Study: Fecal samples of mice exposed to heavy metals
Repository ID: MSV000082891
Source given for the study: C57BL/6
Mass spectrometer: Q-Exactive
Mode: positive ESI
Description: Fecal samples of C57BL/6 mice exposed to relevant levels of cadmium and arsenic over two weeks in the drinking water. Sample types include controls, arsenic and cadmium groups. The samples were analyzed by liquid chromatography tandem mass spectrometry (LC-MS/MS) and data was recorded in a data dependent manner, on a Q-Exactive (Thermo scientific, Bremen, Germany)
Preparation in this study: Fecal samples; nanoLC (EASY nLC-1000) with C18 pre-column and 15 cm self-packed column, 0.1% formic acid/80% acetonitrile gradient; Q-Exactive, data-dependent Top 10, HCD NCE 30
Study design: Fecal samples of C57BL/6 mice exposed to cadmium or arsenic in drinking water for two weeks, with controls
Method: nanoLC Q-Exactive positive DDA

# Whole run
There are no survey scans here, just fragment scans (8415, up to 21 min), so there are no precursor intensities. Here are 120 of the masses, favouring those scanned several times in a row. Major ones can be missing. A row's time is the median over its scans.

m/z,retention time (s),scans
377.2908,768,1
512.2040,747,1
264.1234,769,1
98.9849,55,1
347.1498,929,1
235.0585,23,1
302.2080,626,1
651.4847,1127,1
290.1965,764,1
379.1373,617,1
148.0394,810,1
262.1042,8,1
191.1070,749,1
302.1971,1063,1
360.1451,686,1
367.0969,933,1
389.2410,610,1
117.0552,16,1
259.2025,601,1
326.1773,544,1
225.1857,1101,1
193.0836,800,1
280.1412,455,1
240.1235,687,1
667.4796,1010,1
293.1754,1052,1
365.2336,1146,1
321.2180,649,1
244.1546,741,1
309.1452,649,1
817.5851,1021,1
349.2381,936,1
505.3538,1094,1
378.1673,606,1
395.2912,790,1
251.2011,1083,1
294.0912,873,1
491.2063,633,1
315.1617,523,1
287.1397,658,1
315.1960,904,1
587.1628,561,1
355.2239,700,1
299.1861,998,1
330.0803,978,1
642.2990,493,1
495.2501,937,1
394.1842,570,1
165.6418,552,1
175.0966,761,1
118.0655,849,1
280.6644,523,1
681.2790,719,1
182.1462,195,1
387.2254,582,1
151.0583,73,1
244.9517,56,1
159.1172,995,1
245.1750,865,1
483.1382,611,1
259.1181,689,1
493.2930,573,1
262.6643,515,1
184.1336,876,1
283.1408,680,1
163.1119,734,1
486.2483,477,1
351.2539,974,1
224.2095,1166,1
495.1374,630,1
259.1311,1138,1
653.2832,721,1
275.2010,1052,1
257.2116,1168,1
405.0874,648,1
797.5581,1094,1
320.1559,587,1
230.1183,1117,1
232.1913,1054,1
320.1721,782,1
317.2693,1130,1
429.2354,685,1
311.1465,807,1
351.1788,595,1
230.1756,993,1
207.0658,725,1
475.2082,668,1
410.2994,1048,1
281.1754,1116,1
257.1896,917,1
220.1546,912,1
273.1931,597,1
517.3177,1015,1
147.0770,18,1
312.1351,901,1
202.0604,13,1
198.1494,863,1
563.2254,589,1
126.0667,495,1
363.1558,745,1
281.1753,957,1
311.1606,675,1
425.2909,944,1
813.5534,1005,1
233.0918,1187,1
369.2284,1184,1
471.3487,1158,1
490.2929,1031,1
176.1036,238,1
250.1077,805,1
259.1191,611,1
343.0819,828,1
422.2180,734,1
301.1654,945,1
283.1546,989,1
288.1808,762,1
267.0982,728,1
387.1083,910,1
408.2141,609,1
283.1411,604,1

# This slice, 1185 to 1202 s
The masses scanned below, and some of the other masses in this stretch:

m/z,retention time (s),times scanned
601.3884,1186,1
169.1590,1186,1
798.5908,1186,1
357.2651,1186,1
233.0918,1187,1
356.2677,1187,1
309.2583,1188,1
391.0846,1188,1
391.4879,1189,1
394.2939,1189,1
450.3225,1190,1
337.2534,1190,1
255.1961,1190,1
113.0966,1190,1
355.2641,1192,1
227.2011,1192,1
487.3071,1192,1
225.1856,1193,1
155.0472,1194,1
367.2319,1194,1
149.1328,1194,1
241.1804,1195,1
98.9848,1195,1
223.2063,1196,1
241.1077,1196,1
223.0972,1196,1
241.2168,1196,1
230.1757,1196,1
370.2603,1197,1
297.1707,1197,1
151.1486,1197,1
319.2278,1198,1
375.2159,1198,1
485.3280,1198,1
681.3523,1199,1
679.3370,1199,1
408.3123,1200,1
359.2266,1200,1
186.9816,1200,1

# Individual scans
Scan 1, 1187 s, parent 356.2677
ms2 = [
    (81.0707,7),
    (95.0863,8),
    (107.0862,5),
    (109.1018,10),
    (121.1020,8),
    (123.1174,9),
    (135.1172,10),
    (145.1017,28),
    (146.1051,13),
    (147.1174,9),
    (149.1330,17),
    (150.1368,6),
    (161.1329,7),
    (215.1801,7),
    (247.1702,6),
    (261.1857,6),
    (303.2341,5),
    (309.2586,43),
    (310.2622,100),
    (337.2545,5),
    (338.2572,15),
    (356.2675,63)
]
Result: Losses from the precursor: H2O to 338.2572, CH2O2 to 310.2622. Ion formula probably C24H35O2+. The selected precursor is its M+1 isotope peak.

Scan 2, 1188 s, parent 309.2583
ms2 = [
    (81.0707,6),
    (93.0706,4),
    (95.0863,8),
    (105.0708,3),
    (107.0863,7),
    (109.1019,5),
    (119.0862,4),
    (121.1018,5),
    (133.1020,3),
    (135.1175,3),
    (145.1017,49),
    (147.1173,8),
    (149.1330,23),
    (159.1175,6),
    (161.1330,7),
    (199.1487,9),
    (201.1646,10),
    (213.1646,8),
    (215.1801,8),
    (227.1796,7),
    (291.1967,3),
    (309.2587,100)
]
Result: Composition C23H33+; not identified further. Possibly formed in the source.

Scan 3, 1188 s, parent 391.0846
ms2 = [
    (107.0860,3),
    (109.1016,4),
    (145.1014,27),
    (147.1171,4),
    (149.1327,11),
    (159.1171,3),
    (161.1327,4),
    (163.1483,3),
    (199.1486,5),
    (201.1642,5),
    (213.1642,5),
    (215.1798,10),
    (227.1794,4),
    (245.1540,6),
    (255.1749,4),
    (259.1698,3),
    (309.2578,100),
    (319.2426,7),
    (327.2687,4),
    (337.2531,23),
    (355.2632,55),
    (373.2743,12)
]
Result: Small ions: 149.1327 C11H17+, 145.1014 C11H13+.

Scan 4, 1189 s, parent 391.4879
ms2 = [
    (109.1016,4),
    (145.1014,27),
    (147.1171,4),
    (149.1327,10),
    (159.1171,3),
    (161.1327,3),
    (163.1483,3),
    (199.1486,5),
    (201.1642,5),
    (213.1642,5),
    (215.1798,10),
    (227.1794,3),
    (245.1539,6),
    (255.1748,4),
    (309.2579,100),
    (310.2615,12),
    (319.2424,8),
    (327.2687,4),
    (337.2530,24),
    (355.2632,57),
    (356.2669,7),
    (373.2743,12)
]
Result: Small ions: 149.1327 C11H17+, 145.1014 C11H13+.

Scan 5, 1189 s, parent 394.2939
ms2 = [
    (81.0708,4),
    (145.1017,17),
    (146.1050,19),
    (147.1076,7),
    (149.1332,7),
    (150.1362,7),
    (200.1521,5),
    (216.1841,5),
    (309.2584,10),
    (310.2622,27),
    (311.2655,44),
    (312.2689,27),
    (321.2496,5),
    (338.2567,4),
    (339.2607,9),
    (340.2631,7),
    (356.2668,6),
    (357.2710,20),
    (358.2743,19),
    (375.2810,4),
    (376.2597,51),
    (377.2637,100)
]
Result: Losses from the precursor: 2 H2O to 358.2743. Small ions: 149.1332 C11H17+, 145.1017 C11H13+.

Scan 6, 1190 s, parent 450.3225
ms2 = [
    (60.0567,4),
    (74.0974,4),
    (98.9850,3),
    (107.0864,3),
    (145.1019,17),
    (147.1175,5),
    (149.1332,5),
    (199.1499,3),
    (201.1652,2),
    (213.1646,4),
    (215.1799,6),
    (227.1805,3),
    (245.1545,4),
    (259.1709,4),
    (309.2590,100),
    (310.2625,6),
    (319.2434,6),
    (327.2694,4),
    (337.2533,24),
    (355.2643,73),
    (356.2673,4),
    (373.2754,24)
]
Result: Peaks explained: 373.2754 C24H37O3+, 355.2643 C24H35O2+, 337.2533 C24H33O+, 319.2434 C24H31+, 309.2590 C23H33+, 145.1019 C11H13+. Composition C26H44NO5+; not identified further.

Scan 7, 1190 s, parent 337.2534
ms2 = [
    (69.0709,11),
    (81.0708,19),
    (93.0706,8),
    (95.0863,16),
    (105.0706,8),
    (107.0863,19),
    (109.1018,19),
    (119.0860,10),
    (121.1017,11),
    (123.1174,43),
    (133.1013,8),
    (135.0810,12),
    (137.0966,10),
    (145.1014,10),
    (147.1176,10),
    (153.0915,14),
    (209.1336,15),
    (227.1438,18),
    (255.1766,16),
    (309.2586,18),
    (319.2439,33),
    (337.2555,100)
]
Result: Ion formula probably C24H33O+. Possibly formed in the source.

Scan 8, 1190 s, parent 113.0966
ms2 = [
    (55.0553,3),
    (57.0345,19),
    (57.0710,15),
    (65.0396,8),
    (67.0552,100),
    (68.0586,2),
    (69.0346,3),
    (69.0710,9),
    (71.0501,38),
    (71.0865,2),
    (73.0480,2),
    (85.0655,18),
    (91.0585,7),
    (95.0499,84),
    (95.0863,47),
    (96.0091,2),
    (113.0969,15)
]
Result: Losses from the precursor: H2O to 95.0863, C3H6 to 71.0501, C2H6O to 67.0552, C4H8 to 57.0345. Assigned product ions: 95.0863 C7H11+, 71.0501 C4H7O+, 67.0552 C5H7+, 57.0345 C3H5O+. C7H13O+; most likely C7H12O as [M+H]+. No structure assigned.
Ranked candidates for C7H12O [M+H]+:
4-Heptenal, CCC=CCCC=O 8%
1-Hepten-3-one, C=CC(=O)CCCC 4%
3-ethylpenta-1,4-dien-3-ol, C=CC(O)(C=C)CC 4%
1,6-Heptadien-4-ol, C=CCC(O)CC=C 3%
other 81%

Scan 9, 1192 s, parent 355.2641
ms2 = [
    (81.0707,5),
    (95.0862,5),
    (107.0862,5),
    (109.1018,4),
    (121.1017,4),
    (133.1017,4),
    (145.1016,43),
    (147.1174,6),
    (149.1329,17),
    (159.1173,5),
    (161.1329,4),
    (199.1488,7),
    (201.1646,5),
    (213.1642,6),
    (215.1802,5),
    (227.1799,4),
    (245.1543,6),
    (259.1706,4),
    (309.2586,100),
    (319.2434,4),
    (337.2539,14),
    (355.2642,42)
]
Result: Composition C24H35O2+; not identified further. Possibly formed in the source.

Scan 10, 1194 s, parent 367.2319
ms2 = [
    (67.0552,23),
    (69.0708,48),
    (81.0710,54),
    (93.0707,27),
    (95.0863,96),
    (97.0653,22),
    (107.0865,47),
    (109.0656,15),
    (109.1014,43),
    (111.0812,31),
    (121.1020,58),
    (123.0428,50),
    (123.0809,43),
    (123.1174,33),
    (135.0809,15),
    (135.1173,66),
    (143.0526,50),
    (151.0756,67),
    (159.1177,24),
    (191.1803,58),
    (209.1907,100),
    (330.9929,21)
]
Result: Small ions: 135.1173 C10H15+, 121.1020 C9H13+, 95.0863 C7H11+, 81.0710 C6H9+, 69.0708 C5H9+. Ranked ion formulas (unconfirmed): C21H35O3S+, score 0.15.

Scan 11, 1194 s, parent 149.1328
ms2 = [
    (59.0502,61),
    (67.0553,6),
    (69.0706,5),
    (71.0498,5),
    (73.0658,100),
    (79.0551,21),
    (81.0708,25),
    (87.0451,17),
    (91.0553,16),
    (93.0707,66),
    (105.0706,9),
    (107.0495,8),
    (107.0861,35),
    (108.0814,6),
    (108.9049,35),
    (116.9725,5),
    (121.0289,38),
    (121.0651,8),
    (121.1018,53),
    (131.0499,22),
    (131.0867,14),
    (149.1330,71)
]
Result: Losses from the precursor: C2H4 to 121.1018, C3H6 to 107.0861, C4H8 to 93.0707, C5H8 to 81.0708. Assigned ions: 121.1018 C9H13+, 107.0861 C8H11+, 93.0707 C7H9+. Composition C11H17+; not identified further.

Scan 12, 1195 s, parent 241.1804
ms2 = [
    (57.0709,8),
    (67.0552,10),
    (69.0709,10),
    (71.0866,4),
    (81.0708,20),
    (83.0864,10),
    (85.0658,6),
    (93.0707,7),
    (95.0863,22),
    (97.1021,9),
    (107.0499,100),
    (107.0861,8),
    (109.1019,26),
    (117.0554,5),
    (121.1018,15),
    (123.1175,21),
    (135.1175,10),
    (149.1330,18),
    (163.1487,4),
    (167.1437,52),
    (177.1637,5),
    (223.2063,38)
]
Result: Composition C14H25O3+; not identified further.

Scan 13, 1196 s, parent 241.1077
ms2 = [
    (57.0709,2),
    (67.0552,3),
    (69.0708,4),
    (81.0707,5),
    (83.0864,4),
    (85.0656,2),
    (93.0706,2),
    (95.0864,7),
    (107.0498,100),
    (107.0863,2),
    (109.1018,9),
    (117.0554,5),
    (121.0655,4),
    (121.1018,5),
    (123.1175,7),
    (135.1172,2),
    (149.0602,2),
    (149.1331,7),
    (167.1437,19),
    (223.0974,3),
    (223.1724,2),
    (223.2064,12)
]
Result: Composition C12H17O5+; not identified further.

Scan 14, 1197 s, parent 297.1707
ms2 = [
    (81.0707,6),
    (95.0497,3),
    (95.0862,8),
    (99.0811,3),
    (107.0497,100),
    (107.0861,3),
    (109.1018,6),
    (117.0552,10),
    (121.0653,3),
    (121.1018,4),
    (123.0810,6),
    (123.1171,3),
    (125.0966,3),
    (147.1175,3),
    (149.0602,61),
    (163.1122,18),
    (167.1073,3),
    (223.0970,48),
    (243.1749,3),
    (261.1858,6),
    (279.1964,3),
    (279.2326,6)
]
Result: C16H25O5+; most likely C16H24O5 as [M+H]+. No structure assigned.

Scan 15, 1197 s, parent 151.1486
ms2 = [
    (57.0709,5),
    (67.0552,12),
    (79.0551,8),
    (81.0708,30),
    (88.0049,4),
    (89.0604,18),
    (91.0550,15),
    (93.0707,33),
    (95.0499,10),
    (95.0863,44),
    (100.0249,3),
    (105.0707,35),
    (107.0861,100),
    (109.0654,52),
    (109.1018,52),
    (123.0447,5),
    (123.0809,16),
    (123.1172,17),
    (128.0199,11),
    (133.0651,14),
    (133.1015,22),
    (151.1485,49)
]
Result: Assigned ions: 109.1018 C8H13+, 107.0861 C8H11+, 95.0863 C7H11+, 93.0707 C7H9+. Composition C11H19+; not identified further.

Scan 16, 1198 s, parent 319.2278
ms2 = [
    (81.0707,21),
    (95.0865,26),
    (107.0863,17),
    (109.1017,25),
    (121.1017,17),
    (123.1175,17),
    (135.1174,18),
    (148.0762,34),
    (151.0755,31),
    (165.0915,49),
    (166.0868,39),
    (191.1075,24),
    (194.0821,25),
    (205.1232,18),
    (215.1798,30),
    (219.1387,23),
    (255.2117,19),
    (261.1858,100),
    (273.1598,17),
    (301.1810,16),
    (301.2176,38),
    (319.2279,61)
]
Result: Composition C20H31O3+; not identified further.
Ranked candidates:
CC1(C(=O)O)CCCC2(C)C3CCC4CC3(CCC12)CC4(O)CO as [M+H-H2O]+ 7%
Isosteviol, CC12CCC3C(CCC4C(C)(C(=O)O)CCCC34C)(CC1=O)C2 as [M+H]+ 4%
Steviol, C=C1CC23CCC4C(C)(C(=O)O)CCCC4(C)C2CCC1(O)C3 as [M+H]+ 4%
Dihydroagathic acid, C=C1CCC2C(C)(C(=O)O)CCCC2(C)C1CCC(C)CC(=O)O as [M+H-H2O]+ 3%
other 82%

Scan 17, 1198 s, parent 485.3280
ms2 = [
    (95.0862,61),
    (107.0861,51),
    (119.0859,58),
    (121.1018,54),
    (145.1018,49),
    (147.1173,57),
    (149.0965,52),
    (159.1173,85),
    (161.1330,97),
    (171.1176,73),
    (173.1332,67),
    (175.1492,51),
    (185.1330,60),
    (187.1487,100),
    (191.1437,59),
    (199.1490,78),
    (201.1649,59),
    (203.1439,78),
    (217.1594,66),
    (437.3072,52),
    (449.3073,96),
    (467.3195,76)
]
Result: Assigned ions: 449.3073 C30H41O3+, 187.1487 C14H19+, 161.1330 C12H17+, 159.1173 C12H15+. Level 3: related to the [M+H]+ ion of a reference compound, C=C(C)C1CCC2(C(=O)O)CCC3(C)C(CCC4C5(C)CCC(=O)C(C)(C)C5C(O)CC43C)C12, with +O -H2 (+13.9793 Da). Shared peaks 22, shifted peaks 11. Formula C30H44O5, [M+H]+. Treat the relationship as a lead only.

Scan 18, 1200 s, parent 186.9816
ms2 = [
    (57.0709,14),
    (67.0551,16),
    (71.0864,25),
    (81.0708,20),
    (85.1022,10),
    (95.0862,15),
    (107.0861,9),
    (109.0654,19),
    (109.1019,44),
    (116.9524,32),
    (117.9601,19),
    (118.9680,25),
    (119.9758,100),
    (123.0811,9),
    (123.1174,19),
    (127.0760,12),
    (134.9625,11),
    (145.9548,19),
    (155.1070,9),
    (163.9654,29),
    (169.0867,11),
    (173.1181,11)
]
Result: Not annotated.

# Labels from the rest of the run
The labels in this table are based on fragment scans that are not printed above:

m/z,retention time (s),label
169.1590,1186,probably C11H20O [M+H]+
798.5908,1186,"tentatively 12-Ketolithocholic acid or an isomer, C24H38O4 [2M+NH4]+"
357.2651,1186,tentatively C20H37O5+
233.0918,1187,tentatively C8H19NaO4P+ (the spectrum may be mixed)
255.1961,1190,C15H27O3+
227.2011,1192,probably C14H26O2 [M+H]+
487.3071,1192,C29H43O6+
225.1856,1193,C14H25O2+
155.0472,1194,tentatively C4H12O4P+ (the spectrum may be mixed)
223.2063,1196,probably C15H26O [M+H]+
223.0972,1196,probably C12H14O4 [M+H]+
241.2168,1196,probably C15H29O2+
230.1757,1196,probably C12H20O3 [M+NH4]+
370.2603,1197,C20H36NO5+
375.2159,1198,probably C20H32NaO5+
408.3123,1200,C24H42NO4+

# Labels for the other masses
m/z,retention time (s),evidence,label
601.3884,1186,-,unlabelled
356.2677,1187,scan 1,perhaps an isotope peak of C24H35O2+
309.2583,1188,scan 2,probably C23H33+
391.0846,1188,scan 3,unlabelled
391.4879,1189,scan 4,unlabelled
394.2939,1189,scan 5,unlabelled
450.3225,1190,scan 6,C26H44NO5+
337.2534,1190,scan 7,tentatively C24H33O+
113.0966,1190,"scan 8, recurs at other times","probably C7H12O [M+H]+ (perhaps background, or a peak's tail)"
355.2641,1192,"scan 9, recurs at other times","C24H35O2+ (perhaps background, or a peak's tail)"
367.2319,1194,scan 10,unlabelled
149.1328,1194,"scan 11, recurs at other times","probably C11H17+ (perhaps background, or a peak's tail)"
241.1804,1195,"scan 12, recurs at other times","C14H25O3+ (perhaps background, or a peak's tail)"
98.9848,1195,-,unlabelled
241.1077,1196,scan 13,C12H17O5+
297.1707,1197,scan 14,probably C16H24O5 [M+H]+
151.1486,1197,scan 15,C11H19+
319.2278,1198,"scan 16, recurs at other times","C20H31O3+ (perhaps background, or a peak's tail)"
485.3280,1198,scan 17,probably C30H44O5 [M+H]+
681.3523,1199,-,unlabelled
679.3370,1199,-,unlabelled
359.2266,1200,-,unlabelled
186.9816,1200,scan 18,unlabelled